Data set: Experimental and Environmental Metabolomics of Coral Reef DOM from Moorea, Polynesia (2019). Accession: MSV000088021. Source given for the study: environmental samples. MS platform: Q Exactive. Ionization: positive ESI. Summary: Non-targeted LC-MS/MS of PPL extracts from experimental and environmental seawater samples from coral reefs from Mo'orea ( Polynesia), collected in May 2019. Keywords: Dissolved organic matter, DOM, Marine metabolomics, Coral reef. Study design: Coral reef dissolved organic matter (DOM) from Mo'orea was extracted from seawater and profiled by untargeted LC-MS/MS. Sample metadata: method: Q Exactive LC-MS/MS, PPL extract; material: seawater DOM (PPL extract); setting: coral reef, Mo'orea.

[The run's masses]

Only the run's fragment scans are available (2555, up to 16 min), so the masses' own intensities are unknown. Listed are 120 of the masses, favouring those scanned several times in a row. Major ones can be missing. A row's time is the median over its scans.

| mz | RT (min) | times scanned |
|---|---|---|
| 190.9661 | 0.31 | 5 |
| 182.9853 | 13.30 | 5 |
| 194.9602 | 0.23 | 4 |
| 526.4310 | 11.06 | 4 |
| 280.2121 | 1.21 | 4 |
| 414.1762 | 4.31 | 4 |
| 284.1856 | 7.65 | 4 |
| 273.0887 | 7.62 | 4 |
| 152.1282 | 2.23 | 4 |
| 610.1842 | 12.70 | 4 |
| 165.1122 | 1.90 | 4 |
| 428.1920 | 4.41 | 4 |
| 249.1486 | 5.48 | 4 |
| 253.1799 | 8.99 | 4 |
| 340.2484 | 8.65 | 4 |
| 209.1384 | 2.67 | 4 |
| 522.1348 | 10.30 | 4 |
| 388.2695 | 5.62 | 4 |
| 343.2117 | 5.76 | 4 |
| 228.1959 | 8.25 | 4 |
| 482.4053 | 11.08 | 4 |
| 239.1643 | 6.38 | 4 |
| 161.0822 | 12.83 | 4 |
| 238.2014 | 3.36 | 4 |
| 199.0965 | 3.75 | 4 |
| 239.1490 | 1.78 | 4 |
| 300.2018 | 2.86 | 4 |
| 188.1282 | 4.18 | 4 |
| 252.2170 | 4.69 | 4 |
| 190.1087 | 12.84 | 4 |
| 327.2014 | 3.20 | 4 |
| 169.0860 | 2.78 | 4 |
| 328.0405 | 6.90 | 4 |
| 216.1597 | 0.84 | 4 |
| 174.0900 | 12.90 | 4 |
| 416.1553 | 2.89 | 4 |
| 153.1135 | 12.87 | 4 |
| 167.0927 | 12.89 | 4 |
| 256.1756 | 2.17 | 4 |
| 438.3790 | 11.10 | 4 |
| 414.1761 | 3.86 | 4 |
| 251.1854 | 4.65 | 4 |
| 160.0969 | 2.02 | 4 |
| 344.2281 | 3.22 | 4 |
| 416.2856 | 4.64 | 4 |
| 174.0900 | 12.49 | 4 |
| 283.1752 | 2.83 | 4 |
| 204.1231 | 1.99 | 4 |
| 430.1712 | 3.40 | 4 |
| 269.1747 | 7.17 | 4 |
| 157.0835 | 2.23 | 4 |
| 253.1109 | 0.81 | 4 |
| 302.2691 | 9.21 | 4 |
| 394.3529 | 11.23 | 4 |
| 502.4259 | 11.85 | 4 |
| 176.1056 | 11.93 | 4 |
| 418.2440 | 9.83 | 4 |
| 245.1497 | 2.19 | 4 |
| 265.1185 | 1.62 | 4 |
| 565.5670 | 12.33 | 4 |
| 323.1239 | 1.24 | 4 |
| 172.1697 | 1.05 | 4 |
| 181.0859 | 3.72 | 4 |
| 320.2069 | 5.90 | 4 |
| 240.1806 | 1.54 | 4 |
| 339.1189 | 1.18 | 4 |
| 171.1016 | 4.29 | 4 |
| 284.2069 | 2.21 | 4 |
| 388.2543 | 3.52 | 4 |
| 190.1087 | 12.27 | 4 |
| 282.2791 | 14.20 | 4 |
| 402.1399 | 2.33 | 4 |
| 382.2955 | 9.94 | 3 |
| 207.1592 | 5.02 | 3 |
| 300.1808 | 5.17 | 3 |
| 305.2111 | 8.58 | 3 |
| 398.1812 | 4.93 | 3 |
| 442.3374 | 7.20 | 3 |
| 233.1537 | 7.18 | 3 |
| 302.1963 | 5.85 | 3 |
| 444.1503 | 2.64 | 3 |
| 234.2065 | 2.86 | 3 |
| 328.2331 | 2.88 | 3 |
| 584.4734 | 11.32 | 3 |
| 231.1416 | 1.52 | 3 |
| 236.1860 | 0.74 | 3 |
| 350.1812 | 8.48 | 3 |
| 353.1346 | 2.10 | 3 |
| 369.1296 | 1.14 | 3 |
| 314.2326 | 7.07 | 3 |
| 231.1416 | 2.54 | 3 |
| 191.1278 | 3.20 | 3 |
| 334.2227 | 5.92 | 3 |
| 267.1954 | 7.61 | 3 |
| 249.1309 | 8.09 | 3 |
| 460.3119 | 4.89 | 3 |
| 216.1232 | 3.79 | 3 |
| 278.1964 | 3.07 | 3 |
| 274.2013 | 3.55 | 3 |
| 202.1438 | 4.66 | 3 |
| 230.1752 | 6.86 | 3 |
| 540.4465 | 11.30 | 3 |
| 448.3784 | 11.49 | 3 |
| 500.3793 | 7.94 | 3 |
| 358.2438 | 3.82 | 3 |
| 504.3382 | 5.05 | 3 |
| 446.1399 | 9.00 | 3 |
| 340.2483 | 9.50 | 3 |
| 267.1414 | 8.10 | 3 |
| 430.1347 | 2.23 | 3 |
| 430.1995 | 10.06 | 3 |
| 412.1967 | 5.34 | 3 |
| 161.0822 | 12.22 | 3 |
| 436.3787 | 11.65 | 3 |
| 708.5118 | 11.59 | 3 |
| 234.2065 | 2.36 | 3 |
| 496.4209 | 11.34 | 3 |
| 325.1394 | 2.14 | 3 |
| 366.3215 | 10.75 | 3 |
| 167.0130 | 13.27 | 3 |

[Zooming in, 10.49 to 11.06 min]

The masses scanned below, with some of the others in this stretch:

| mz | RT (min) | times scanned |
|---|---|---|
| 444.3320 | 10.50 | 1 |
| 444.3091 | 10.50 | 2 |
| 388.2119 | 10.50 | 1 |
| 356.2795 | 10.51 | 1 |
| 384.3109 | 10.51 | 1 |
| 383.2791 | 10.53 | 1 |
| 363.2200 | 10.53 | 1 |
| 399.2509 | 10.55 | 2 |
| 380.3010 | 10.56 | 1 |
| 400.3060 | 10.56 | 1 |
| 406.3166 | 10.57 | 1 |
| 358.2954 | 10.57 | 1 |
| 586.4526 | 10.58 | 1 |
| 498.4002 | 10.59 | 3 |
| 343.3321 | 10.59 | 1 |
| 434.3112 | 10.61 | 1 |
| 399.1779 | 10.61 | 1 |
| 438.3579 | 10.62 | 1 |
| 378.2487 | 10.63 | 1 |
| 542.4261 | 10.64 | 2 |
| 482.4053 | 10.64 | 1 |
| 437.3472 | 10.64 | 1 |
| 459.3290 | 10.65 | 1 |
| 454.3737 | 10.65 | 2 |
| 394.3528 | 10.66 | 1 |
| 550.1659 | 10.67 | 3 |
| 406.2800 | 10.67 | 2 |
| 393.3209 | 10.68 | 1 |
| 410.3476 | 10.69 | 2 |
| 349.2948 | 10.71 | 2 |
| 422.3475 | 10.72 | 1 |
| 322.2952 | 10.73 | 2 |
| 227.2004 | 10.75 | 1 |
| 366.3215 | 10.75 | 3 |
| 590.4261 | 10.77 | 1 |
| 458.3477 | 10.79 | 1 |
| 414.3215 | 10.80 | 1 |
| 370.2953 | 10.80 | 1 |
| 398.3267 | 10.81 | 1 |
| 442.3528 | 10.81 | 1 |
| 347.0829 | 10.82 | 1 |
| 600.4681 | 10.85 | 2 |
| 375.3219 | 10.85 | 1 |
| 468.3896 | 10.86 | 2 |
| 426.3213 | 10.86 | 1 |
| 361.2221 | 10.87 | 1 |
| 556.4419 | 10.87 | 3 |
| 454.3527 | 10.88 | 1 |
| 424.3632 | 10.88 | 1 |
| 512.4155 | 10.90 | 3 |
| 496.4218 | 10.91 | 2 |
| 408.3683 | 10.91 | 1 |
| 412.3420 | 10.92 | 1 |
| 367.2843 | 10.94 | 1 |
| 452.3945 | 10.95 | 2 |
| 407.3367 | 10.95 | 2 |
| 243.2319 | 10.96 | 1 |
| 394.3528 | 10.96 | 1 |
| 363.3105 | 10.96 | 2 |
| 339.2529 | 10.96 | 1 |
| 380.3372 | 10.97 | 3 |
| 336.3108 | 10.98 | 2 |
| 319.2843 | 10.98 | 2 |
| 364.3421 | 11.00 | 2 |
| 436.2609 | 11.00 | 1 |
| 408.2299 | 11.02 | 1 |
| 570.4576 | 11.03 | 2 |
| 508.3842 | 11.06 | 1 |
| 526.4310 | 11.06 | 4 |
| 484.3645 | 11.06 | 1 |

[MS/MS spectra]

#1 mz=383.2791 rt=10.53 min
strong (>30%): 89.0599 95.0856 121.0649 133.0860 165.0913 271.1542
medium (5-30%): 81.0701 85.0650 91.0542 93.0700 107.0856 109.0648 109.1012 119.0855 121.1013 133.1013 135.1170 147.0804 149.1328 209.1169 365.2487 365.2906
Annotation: Tentatively Triton X-45(n=4), CC(C)(C)CC(C)(C)c1ccc(OCCOCCOCCOCCO)cc1 or a related isomer (C22H38O5, [M+H]+).
Possible structures for C22H38O5 [M+H]+ (probability): Triton X-45(n=4), CC(C)(C)CC(C)(C)c1ccc(OCCOCCOCCOCCO)cc1, p=0.15; something else, p=0.85
Peak assignments: 81.0701 C6H9+; 85.0650 C5H9O+; 91.0542 C7H7+; 93.0700 C7H9+; 95.0856 C7H11+; 107.0856 C8H11+; 109.0648 C7H9O+; 109.1012 C8H13+; 119.0855 C9H11+; 121.0649 C8H9O+; 121.1013 C9H13+; 133.1013 C10H13+; 135.1170 C10H15+; 147.0804 C10H11O+; 149.1328 C11H17+; 165.0913 C10H13O2+; 209.1169 C12H17O3+; 271.1542 C14H23O5+

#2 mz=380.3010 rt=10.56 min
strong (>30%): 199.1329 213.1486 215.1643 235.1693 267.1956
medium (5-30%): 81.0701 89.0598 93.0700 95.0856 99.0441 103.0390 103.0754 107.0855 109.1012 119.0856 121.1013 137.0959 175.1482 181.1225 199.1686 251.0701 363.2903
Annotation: Likely formula C19H38O6 ([M+NH4]+, ion C19H42NO6+).
Peak assignments: 81.0701 C6H9+; 89.0598 C4H9O2+; 93.0700 C7H9+; 95.0856 C7H11+; 99.0441 C5H7O2+; 103.0390 C4H7O3+; 103.0754 C5H11O2+; 107.0855 C8H11+; 109.1012 C8H13+; 119.0856 C9H11+; 121.1013 C9H13+; 137.0959 C9H13O+; 175.1482 C13H19+; 181.1225 C11H17O2+; 199.1329 C11H19O3+; 199.1686 C12H23O2+; 267.1956 C16H27O3+

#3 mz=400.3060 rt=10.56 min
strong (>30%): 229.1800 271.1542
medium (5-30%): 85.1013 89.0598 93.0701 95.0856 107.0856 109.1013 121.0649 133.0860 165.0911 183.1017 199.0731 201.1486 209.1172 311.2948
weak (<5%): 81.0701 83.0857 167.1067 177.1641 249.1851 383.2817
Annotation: Appears at about the same time as scan 1, and the two masses fit one molecule, C22H38O5, as [M+H]+ there and [M+NH4]+ here. That would make the ion C22H42NO5+.
Peak assignments: 81.0701 C6H9+; 83.0857 C6H11+; 85.1013 C6H13+; 93.0701 C7H9+; 95.0856 C7H11+; 107.0856 C8H11+; 109.1013 C8H13+; 121.0649 C8H9O+; 165.0911 C10H13O2+; 167.1067 C10H15O2+; 177.1641 C13H21+; 183.1017 C10H15O3+; 201.1486 C11H21O3+; 209.1172 C12H17O3+; 229.1800 C13H25O3+; 271.1542 C14H23O5+; 311.2948 C20H39O2+

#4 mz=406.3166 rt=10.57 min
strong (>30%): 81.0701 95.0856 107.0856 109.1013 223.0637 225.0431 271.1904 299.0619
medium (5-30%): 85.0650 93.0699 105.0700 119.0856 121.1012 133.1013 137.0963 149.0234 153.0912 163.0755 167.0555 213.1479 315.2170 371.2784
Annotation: Likely formula C21H40O6 ([M+NH4]+, ion C21H44NO6+). Likely class: Fatty Acyls. A better scan would help confirm this.
Possible structures for C21H40O6 [M+NH4]+ (probability): CCCCOCCOCCOC(=O)CCCCCCCCCCCC(=O)O (in silico), p=0.15; something else, p=0.85
Peak assignments: 81.0701 C6H9+; 85.0650 C5H9O+; 93.0699 C7H9+; 95.0856 C7H11+; 105.0700 C8H9+; 107.0856 C8H11+; 109.1013 C8H13+; 119.0856 C9H11+; 121.1012 C9H13+; 133.1013 C10H13+; 137.0963 C9H13O+; 153.0912 C9H13O2+; 163.0755 C10H11O2+; 167.0555 C5H11O6+; 213.1479 C12H21O3+; 371.2784 C21H39O5+

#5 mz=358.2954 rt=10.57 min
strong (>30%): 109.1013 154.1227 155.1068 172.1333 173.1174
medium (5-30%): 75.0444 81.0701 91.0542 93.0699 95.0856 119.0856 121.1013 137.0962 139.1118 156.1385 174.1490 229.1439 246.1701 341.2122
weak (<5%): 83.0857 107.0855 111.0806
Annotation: The ion is C20H40NO4+.
Peak assignments: 75.0444 C3H7O2+; 81.0701 C6H9+; 83.0857 C6H11+; 91.0542 C7H7+; 93.0699 C7H9+; 95.0856 C7H11+; 107.0855 C8H11+; 109.1013 C8H13+; 111.0806 C7H11O+; 119.0856 C9H11+; 121.1013 C9H13+; 137.0962 C9H13O+; 139.1118 C9H15O+; 154.1227 C9H16NO+; 155.1068 C9H15O2+; 156.1385 C9H18NO+; 172.1333 C9H18NO2+; 173.1174 C9H17O3+; 174.1490 C9H20NO2+; 229.1439 C12H21O4+; 246.1701 C12H24NO4+

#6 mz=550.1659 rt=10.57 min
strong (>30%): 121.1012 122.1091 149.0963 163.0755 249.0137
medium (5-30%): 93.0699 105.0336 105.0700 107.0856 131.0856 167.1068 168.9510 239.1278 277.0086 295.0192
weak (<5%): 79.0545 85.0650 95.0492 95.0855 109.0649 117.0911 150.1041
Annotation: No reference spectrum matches. Formula: undetermined. Low-mass fragments fit 167.1068 C10H15O2+, 149.0963 C10H13O+, 131.0856 C10H11+, 121.1012 C9H13+, 107.0856 C8H11+, 105.0700 C8H9+, 93.0699 C7H9+.

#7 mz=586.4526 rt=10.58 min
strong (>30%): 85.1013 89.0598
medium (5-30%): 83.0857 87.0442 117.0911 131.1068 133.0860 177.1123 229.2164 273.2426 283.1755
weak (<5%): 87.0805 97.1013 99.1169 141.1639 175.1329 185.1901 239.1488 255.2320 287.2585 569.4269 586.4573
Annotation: Tentatively CCCCCCCCCCCOCCOCCOCCOCCOCCOCCOCCOCCOCCO or a related isomer (C29H60O10, [M+NH4]+). Likely class: Organooxygen compounds.
Peak assignments: 83.0857 C6H11+; 85.1013 C6H13+; 87.0442 C4H7O2+; 89.0598 C4H9O2+; 117.0911 C6H13O2+; 131.1068 C7H15O2+; 133.0860 C6H13O3+; 141.1639 C10H21+; 177.1123 C8H17O4+; 185.1901 C12H25O+; 229.2164 C14H29O2+; 273.2426 C16H33O3+; 283.1755 C12H27O7+; 586.4573 C29H64NO10+ (precursor)

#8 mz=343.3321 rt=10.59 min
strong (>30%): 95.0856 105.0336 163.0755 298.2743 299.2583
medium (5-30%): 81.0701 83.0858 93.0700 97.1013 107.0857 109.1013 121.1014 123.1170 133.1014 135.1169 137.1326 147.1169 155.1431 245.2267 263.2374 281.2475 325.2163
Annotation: Tentative composition C20H43N2O2+. The call may need more than this one scan.
Peak assignments: 81.0701 C6H9+; 83.0858 C6H11+; 93.0700 C7H9+; 95.0856 C7H11+; 97.1013 C7H13+; 107.0857 C8H11+; 109.1013 C8H13+; 121.1014 C9H13+; 123.1170 C9H15+; 133.1014 C10H13+; 135.1169 C10H15+; 137.1326 C10H17+; 147.1169 C11H15+; 155.1431 C10H19O+; 298.2743 C18H36NO2+

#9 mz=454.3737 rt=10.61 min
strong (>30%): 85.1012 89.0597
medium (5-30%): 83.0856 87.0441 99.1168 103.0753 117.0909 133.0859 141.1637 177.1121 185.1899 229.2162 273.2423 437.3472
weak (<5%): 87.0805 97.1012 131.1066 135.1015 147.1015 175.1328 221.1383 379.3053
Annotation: Tentatively CCCCCCCCCCCOCCOCCOCCOCCOCCOCCO or a related isomer (C23H48O7, [M+NH4]+). Likely class: Organooxygen compounds.
Peak assignments: 83.0856 C6H11+; 85.1012 C6H13+; 87.0441 C4H7O2+; 89.0597 C4H9O2+; 97.1012 C7H13+; 99.1168 C7H15+; 103.0753 C5H11O2+; 117.0909 C6H13O2+; 131.1066 C7H15O2+; 133.0859 C6H13O3+; 141.1637 C10H21+; 147.1015 C7H15O3+; 175.1328 C9H19O3+; 177.1121 C8H17O4+; 185.1899 C12H25O+; 229.2162 C14H29O2+; 437.3472 C23H49O7+

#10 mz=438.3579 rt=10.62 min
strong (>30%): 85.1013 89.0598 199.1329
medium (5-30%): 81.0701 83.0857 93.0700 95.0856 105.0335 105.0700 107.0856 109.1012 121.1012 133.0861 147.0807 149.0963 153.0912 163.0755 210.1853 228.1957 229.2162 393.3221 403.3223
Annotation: The ion is C26H48NO4+.
Peak assignments: 81.0701 C6H9+; 83.0857 C6H11+; 85.1013 C6H13+; 93.0700 C7H9+; 95.0856 C7H11+; 105.0335 C7H5O+; 105.0700 C8H9+; 107.0856 C8H11+; 109.1012 C8H13+; 121.1012 C9H13+; 147.0807 C10H11O+; 149.0963 C10H13O+; 153.0912 C9H13O2+; 163.0755 C10H11O2+; 199.1329 C11H19O3+; 210.1853 C13H24NO+; 228.1957 C13H26NO2+; 229.2162 C14H29O2+

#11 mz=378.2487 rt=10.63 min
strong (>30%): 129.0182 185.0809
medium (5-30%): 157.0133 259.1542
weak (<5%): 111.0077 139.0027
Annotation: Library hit: Tributyl citrate; C18H32O7; [M+NH4]+; CCCCOC(=O)CC(O)(CC(=O)OCCCC)C(=O)OCCCC. No standard was run, so an isomer is possible.
Peak assignments: 111.0077 C5H3O3+; 129.0182 C5H5O4+; 157.0133 C6H5O5+; 185.0809 C9H13O4+; 259.1542 C13H23O5+

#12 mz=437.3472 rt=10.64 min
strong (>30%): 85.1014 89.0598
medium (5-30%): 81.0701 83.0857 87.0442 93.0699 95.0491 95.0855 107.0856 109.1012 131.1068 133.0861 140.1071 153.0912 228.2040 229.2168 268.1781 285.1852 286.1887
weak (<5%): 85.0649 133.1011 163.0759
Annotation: Appears at about the same time as scan 9, and the two masses fit one molecule, C23H48O7, as [M+NH4]+ there and [M+H]+ here. Tentatively CCCCCCCCCCCOCCOCCOCCOCCOCCOCCO or a related isomer (C23H48O7, [M+H]+).
Peak assignments: 81.0701 C6H9+; 83.0857 C6H11+; 85.0649 C5H9O+; 85.1014 C6H13+; 87.0442 C4H7O2+; 89.0598 C4H9O2+; 93.0699 C7H9+; 95.0491 C6H7O+; 95.0855 C7H11+; 107.0856 C8H11+; 109.1012 C8H13+; 131.1068 C7H15O2+; 133.0861 C6H13O3+; 133.1011 C10H13+; 153.0912 C9H13O2+; 163.0759 C10H11O2+; 229.2168 C14H29O2+

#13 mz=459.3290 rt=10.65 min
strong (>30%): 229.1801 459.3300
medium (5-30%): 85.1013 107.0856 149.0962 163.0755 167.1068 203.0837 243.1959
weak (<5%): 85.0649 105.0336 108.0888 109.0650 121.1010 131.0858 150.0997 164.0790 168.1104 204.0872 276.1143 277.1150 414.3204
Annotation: Appears at about the same time as scan 9, and together they fit one molecule, C23H48O7, as [M+NH4]+ there and [M+Na]+ here. Tentatively CCCCCCCCCCCOCCOCCOCCOCCOCCOCCO or a related isomer (C23H48O7, [M+Na]+). Likely class: Organooxygen compounds. This ion alone may not settle the call.
Peak assignments: 85.0649 C5H9O+; 85.1013 C6H13+; 105.0336 C7H5O+; 107.0856 C8H11+; 109.0650 C7H9O+; 121.1010 C9H13+; 131.0858 C10H11+; 149.0962 C10H13O+; 163.0755 C10H11O2+; 167.1068 C10H15O2+; 229.1801 C13H25O3+; 243.1959 C14H27O3+; 459.3300 C23H48NaO7+ (precursor)

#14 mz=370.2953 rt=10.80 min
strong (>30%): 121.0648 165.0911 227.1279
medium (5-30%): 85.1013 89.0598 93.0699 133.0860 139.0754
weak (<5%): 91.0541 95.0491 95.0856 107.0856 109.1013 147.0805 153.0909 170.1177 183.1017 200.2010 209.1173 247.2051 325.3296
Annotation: Likely formula C21H36O4 ([M+NH4]+, ion C21H40NO4+). Likely class: Phenol ethers.
Possible structures for C21H36O4 [M+NH4]+ (probability): CCCCCCC(C)(C)c1ccc(OCCOCCOCCO)cc1, p=0.29; something else, p=0.71
Peak assignments: 85.1013 C6H13+; 93.0699 C7H9+; 95.0491 C6H7O+; 121.0648 C8H9O+; 139.0754 C8H11O2+; 165.0911 C10H13O2+; 227.1279 C12H19O4+

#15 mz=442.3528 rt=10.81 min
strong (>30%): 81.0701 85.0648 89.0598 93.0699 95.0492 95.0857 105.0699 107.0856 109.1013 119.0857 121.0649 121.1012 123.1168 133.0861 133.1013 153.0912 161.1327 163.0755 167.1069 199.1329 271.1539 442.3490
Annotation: The ion is C25H48NO5+.
Peak assignments: 81.0701 C6H9+; 85.0648 C5H9O+; 93.0699 C7H9+; 95.0492 C6H7O+; 95.0857 C7H11+; 105.0699 C8H9+; 107.0856 C8H11+; 109.1013 C8H13+; 119.0857 C9H11+; 121.0649 C8H9O+; 121.1012 C9H13+; 123.1168 C9H15+; 133.1013 C10H13+; 153.0912 C9H13O2+; 161.1327 C12H17+; 163.0755 C10H11O2+; 167.1069 C10H15O2+; 199.1329 C11H19O3+; 271.1539 C14H23O5+; 442.3490 C25H48NO5+ (precursor)

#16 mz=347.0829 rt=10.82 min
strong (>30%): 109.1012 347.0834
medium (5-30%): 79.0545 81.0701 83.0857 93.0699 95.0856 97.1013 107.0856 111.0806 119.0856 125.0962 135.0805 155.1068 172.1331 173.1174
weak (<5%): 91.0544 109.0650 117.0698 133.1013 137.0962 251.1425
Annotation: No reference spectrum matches. Candidate ion formulas, none certain: C14H20ClN2O4S+, score 0.18. Low-mass fragments fit 137.0962 C9H13O+, 135.0805 C9H11O+, 133.1013 C10H13+, 125.0962 C8H13O+, 119.0856 C9H11+, 117.0698 C9H9+, 111.0806 C7H11O+, 109.1012 C8H13+, 109.0650 C7H9O+, 107.0856 C8H11+, 97.1013 C7H13+, 95.0856 C7H11+, 93.0699 C7H9+, 91.0544 C7H7+, 83.0857 C6H11+, 81.0701 C6H9+, 79.0545 C6H7+.

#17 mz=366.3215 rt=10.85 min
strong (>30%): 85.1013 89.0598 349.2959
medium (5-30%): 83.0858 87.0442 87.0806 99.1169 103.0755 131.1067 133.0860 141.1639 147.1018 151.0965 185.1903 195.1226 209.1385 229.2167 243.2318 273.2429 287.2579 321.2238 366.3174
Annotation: Likely formula C19H40O5 ([M+NH4]+, ion C19H44NO5+). Likely class: Organooxygen compounds.
Peak assignments: 83.0858 C6H11+; 85.1013 C6H13+; 87.0442 C4H7O2+; 87.0806 C5H11O+; 99.1169 C7H15+; 103.0755 C5H11O2+; 131.1067 C7H15O2+; 141.1639 C10H21+; 147.1018 C7H15O3+; 151.0965 C6H15O4+; 185.1903 C12H25O+; 195.1226 C8H19O5+; 209.1385 C9H21O5+; 273.2429 C16H33O3+; 287.2579 C17H35O3+; 349.2959 C19H41O5+; 366.3174 C19H44NO5+ (precursor)

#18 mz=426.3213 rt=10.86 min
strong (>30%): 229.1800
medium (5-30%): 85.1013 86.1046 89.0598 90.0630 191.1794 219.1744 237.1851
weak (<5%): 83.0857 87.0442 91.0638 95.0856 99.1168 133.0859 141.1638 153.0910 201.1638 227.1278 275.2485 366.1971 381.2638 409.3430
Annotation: Likely formula C24H40O5 ([M+NH4]+, ion C24H44NO5+).
Peak assignments: 85.1013 C6H13+; 191.1794 C14H23+; 219.1744 C15H23O+; 229.1800 C13H25O3+; 237.1851 C15H25O2+; 381.2638 C22H37O5+

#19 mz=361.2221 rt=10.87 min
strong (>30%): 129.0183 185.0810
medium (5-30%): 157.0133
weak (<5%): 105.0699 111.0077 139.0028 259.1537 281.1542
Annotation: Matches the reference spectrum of Tributyl citrate. Formula C18H32O7, ion [M+H]+, structure CCCCOC(=O)CC(O)(CC(=O)OCCCC)C(=O)OCCCC.
Peak assignments: 111.0077 C5H3O3+; 129.0183 C5H5O4+; 157.0133 C6H5O5+; 185.0810 C9H13O4+

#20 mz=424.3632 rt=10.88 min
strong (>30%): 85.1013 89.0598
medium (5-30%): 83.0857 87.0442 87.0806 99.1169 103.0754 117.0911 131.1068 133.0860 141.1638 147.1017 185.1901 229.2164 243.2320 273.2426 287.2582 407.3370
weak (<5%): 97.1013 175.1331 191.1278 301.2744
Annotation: Likely Laureth-5, CCCCCCCCCCCCOCCOCCOCCOCCOCCO or a close isomer (C22H46O6, [M+NH4]+).
Peak assignments: 83.0857 C6H11+; 85.1013 C6H13+; 87.0442 C4H7O2+; 87.0806 C5H11O+; 99.1169 C7H15+; 103.0754 C5H11O2+; 117.0911 C6H13O2+; 131.1068 C7H15O2+; 141.1638 C10H21+; 147.1017 C7H15O3+; 185.1901 C12H25O+; 229.2164 C14H29O2+; 407.3370 C22H47O6+

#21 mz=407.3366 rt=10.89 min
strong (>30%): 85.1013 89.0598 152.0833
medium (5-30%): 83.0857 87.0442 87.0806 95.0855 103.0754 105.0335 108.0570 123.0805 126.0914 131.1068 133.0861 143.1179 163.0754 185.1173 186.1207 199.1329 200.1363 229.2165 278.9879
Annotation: Elutes with scan 20, and the two masses fit one molecule, C22H46O6, as [M+NH4]+ there and [M+H]+ here. That would make the ion C22H47O6+.
Peak assignments: 83.0857 C6H11+; 85.1013 C6H13+; 87.0442 C4H7O2+; 87.0806 C5H11O+; 95.0855 C7H11+; 103.0754 C5H11O2+; 105.0335 C7H5O+; 108.0570 C7H8O+•; 123.0805 C8H11O+; 131.1068 C7H15O2+; 152.0833 C9H12O2+•; 185.1173 C10H17O3+; 199.1329 C11H19O3+; 229.2165 C14H29O2+

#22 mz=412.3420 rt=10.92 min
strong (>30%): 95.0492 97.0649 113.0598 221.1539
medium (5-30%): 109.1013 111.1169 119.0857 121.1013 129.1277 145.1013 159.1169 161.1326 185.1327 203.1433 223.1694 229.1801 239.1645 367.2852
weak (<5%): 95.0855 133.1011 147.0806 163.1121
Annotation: The ion is C24H46NO4+.
Peak assignments: 95.0492 C6H7O+; 95.0855 C7H11+; 97.0649 C6H9O+; 109.1013 C8H13+; 111.1169 C8H15+; 113.0598 C6H9O2+; 119.0857 C9H11+; 121.1013 C9H13+; 129.1277 C8H17O+; 145.1013 C11H13+; 159.1169 C12H15+; 161.1326 C12H17+; 163.1121 C11H15O+; 185.1327 C14H17+; 203.1433 C14H19O+; 221.1539 C14H21O2+; 223.1694 C14H23O2+; 229.1801 C13H25O3+; 239.1645 C14H23O3+; 367.2852 C22H39O4+

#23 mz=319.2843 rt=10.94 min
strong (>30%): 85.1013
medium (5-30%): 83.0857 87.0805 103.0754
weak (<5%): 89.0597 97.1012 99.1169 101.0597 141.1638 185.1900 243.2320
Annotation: The ion is C18H39O4+. Likely class: Organooxygen compounds.
Peak assignments: 83.0857 C6H11+; 85.1013 C6H13+; 87.0805 C5H11O+; 99.1169 C7H15+; 103.0754 C5H11O2+; 243.2320 C15H31O2+

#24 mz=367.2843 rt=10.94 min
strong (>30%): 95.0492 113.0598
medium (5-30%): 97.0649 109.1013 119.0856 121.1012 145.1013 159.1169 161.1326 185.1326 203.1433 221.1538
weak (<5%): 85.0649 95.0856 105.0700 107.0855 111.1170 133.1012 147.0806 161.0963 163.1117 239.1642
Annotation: The ion is C22H39O4+.
Peak assignments: 95.0492 C6H7O+; 97.0649 C6H9O+; 105.0700 C8H9+; 109.1013 C8H13+; 111.1170 C8H15+; 113.0598 C6H9O2+; 119.0856 C9H11+; 121.1012 C9H13+; 145.1013 C11H13+; 159.1169 C12H15+; 161.1326 C12H17+; 163.1117 C11H15O+; 185.1326 C14H17+; 221.1538 C14H21O2+

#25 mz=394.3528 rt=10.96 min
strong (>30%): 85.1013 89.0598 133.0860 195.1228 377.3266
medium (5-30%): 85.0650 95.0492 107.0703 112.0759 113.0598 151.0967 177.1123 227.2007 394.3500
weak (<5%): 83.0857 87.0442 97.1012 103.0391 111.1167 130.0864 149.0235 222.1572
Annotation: Likely formula C21H44O5 ([M+NH4]+, ion C21H48NO5+). Likely class: Organooxygen compounds.
Possible structures for C21H44O5 [M+NH4]+ (probability): 2-[2-[2-(2-tridecoxyethoxy)ethoxy]ethoxy]ethanol, CCCCCCCCCCCCCOCCOCCOCCOCCO, p=0.39; 2-[2-[2-[2-(11-methyldodecoxy)ethoxy]ethoxy]ethoxy]ethanol, CC(C)CCCCCCCCCCOCCOCCOCCOCCO, p=0.11; CCCCCCCCCC(C)CCOCCOCCOCCOCCO (in silico), p=0.03; something else, p=0.47
Peak assignments: 85.0650 C5H9O+; 85.1013 C6H13+; 95.0492 C6H7O+; 107.0703 C4H11O3+; 113.0598 C6H9O2+; 151.0967 C6H15O4+; 195.1228 C8H19O5+; 377.3266 C21H45O5+; 394.3500 C21H48NO5+ (precursor)

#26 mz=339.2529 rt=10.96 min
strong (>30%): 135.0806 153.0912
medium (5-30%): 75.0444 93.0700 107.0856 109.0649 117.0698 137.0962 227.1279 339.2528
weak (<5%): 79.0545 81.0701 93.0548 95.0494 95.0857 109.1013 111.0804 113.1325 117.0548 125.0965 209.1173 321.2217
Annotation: Likely formula C20H34O4 ([M+H]+, ion C20H35O4+).
Peak assignments: 75.0444 C3H7O2+; 93.0700 C7H9+; 107.0856 C8H11+; 109.0649 C7H9O+; 117.0698 C9H9+; 135.0806 C9H11O+; 137.0962 C9H13O+; 153.0912 C9H13O2+; 209.1173 C12H17O3+; 227.1279 C12H19O4+; 339.2528 C20H35O4+ (precursor)

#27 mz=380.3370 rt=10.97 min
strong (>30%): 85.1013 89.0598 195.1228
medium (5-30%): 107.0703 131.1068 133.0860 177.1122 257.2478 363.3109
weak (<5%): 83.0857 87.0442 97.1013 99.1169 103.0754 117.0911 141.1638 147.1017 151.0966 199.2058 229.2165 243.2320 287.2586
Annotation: 3,6,9,12-Tetraoxatetracosan-1-ol, CCCCCCCCCCCCOCCOCCOCCOCCO or a close isomer (C20H42O5, [M+NH4]+). Likely class: Organooxygen compounds.
Possible structures for C20H42O5 [M+NH4]+ (probability): 3,6,9,12-Tetraoxatetracosan-1-ol, CCCCCCCCCCCCOCCOCCOCCOCCO, p=0.32; CCCCCCCCCCOCCOCCOCC(C)OCC(C)O (in silico), p=0.07; something else, p=0.61
Peak assignments: 85.1013 C6H13+; 107.0703 C4H11O3+; 131.1068 C7H15O2+; 147.1017 C7H15O3+; 151.0966 C6H15O4+; 195.1228 C8H19O5+; 363.3109 C20H43O5+

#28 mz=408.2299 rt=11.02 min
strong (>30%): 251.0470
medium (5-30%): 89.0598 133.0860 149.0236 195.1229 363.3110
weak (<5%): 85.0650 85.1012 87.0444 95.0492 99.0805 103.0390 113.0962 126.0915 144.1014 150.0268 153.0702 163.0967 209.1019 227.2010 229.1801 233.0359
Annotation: Likely formula C22H31O4P ([M+NH4]+, ion C22H35NO4P+). Likely class: Organic phosphoric acids and derivatives.
Peak assignments: 251.0470 C12H12O4P+

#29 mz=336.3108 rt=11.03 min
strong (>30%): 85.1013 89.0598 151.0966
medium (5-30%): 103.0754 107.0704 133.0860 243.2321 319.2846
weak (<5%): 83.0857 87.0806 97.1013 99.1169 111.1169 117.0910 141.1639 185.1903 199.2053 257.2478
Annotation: Likely Triethylene Glycol Monododecyl Ether, CCCCCCCCCCCCOCCOCCOCCO or a close isomer (C18H38O4, [M+NH4]+). Likely class: Organooxygen compounds.
Peak assignments: 85.1013 C6H13+; 87.0806 C5H11O+; 103.0754 C5H11O2+; 107.0704 C4H11O3+; 151.0966 C6H15O4+; 243.2321 C15H31O2+; 319.2846 C18H39O4+

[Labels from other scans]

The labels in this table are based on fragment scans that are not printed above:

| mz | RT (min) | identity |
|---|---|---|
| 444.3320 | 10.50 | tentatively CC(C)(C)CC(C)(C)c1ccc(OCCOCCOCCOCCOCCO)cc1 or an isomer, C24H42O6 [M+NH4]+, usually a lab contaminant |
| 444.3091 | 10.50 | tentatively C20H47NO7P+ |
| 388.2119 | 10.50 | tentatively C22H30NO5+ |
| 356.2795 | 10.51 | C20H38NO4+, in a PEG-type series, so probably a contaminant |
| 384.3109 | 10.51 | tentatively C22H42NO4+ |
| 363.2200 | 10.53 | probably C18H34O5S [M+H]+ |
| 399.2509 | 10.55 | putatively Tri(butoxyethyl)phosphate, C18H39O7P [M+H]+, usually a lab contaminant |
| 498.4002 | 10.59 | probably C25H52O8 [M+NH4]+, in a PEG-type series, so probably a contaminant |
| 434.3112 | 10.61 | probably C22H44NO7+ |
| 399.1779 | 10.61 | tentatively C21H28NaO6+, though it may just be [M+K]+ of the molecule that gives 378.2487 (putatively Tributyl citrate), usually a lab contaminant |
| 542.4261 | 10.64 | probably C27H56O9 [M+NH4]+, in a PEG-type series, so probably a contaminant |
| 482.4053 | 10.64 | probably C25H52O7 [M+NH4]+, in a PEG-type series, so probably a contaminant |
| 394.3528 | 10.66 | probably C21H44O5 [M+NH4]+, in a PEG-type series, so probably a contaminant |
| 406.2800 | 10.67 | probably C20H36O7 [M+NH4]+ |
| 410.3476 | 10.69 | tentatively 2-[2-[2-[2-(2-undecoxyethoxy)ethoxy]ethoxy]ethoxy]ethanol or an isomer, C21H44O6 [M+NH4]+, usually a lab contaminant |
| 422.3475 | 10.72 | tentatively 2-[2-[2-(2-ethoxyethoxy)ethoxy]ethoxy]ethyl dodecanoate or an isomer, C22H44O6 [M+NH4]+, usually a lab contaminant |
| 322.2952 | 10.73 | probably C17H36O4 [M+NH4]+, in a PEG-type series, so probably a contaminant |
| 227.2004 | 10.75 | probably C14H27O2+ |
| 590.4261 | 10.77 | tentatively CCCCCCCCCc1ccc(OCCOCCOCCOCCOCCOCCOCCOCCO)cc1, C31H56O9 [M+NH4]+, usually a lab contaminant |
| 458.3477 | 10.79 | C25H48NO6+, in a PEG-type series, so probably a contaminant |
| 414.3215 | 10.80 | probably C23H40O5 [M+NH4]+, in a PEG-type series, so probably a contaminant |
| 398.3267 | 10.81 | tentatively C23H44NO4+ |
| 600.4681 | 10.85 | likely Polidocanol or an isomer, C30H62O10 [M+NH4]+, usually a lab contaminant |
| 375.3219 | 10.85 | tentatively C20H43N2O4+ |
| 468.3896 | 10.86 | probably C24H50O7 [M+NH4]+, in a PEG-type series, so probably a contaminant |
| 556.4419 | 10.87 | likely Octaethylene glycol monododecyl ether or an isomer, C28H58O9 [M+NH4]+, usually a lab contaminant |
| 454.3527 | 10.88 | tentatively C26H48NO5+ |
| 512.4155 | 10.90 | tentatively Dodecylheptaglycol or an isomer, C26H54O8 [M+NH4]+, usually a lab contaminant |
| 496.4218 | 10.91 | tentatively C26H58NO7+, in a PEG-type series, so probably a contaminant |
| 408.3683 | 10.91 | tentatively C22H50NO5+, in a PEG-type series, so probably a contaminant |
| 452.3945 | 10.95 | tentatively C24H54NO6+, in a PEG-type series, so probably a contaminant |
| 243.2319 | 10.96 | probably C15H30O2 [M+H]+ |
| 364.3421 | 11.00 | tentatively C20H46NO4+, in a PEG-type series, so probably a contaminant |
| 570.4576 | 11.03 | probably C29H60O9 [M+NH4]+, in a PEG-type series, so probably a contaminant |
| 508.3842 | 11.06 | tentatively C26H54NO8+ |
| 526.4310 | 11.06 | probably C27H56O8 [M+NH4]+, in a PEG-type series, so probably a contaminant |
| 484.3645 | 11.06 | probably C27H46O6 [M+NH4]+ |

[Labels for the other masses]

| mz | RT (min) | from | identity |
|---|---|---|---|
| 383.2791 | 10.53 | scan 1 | tentatively Triton X-45(n=4) or an isomer, C22H38O5 [M+H]+, usually a lab contaminant |
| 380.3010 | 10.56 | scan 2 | probably C19H38O6 [M+NH4]+ |
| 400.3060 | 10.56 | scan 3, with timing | probably [M+NH4]+ of the molecule that gives 383.2791 (tentatively Triton X-45(n=4) or an isomer), usually a lab contaminant |
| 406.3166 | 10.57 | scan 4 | probably C21H40O6 [M+NH4]+ |
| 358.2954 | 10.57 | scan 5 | C20H40NO4+ |
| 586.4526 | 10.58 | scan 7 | tentatively CCCCCCCCCCCOCCOCCOCCOCCOCCOCCOCCOCCOCCO or an isomer, C29H60O10 [M+NH4]+, usually a lab contaminant |
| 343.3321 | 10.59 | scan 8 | tentatively C20H43N2O2+ |
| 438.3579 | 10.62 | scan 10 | C26H48NO4+ |
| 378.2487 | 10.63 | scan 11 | putatively Tributyl citrate, C18H32O7 [M+NH4]+, usually a lab contaminant |
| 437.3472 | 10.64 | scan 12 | tentatively CCCCCCCCCCCOCCOCCOCCOCCOCCOCCO or an isomer, C23H48O7 [M+H]+, usually a lab contaminant |
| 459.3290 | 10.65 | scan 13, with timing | probably [M+Na]+ of the molecule that gives 437.3472 (tentatively CCCCCCCCCCCOCCOCCOCCOCCOCCOCCO or an isomer), usually a lab contaminant |
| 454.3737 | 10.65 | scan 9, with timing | probably [M+NH4]+ of the molecule that gives 437.3472 (tentatively CCCCCCCCCCCOCCOCCOCCOCCOCCOCCO or an isomer), usually a lab contaminant |
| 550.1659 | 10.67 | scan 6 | unknown |
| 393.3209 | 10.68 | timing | probably [M+H]+ of the molecule that gives 410.3476 (C21H44O6), usually a lab contaminant |
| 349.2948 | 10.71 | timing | probably [M+H]+ of the molecule that gives 366.3215 (C19H40O5), in a PEG-type series, so probably a contaminant |
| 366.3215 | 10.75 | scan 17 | probably C19H40O5 [M+NH4]+, in a PEG-type series, so probably a contaminant |
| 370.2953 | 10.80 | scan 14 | probably C21H36O4 [M+NH4]+, in a PEG-type series, so probably a contaminant |
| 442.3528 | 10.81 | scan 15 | C25H48NO5+ |
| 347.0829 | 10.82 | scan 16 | unknown |
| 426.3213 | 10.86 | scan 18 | probably C24H40O5 [M+NH4]+ |
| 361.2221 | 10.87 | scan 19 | putatively Tributyl citrate, C18H32O7 [M+H]+, usually a lab contaminant |
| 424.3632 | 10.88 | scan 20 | likely Laureth-5 or an isomer, C22H46O6 [M+NH4]+, usually a lab contaminant |
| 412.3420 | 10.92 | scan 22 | C24H46NO4+ |
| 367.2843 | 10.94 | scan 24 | C22H39O4+ |
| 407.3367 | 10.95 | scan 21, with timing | probably [M+H]+ of the molecule that gives 424.3632 (likely Laureth-5 or an isomer), usually a lab contaminant |
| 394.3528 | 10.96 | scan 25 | probably C21H44O5 [M+NH4]+, in a PEG-type series, so probably a contaminant |
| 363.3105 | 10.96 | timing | probably [M+H]+ of the molecule that gives 380.3372 (3,6,9,12-Tetraoxatetracosan-1-ol or an isomer), usually a lab contaminant |
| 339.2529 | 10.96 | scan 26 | probably C20H34O4 [M+H]+ |
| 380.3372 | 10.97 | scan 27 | 3,6,9,12-Tetraoxatetracosan-1-ol or an isomer, C20H42O5 [M+NH4]+, usually a lab contaminant |
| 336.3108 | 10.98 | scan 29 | likely Triethylene Glycol Monododecyl Ether or an isomer, C18H38O4 [M+NH4]+, usually a lab contaminant |
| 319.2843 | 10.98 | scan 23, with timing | probably [M+H]+ of the molecule that gives 336.3108 (likely Triethylene Glycol Monododecyl Ether or an isomer), usually a lab contaminant |
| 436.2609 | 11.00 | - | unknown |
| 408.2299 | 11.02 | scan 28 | probably C22H31O4P [M+NH4]+ |

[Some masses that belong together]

- At 10.53 min, 2 masses probably come from one molecule, tentatively Triton X-45(n=4) or an isomer (C22H38O5), usually a lab contaminant: 383.2791 [M+H]+ and 400.3060 [M+NH4]+.
- At 10.64 min, 3 masses probably come from one molecule, tentatively CCCCCCCCCCCOCCOCCOCCOCCOCCOCCO or an isomer (C23H48O7), usually a lab contaminant: 437.3472 [M+H]+, 459.3290 [M+Na]+ and 454.3737 [M+NH4]+.
- At 10.69 min, 2 masses probably come from one molecule, tentatively 2-[2-[2-[2-(2-undecoxyethoxy)ethoxy]ethoxy]ethoxy]ethanol or an isomer (C21H44O6), usually a lab contaminant: 410.3476 [M+NH4]+ and 393.3209 [M+H]+.
- At 10.75 min, 2 masses probably come from one molecule, C19H40O5, in a PEG-type series, so probably a contaminant: 366.3215 [M+NH4]+ and 349.2948 [M+H]+.
- At 10.88 min, 2 masses probably come from one molecule, likely Laureth-5 or an isomer (C22H46O6), usually a lab contaminant: 424.3632 [M+NH4]+ and 407.3367 [M+H]+.
- At 10.97 min, 2 masses probably come from one molecule, 3,6,9,12-Tetraoxatetracosan-1-ol or an isomer (C20H42O5), usually a lab contaminant: 380.3372 [M+NH4]+ and 363.3105 [M+H]+.
- At 10.98 min, 2 masses probably come from one molecule, likely Triethylene Glycol Monododecyl Ether or an isomer (C18H38O4), usually a lab contaminant: 336.3108 [M+NH4]+ and 319.2843 [M+H]+.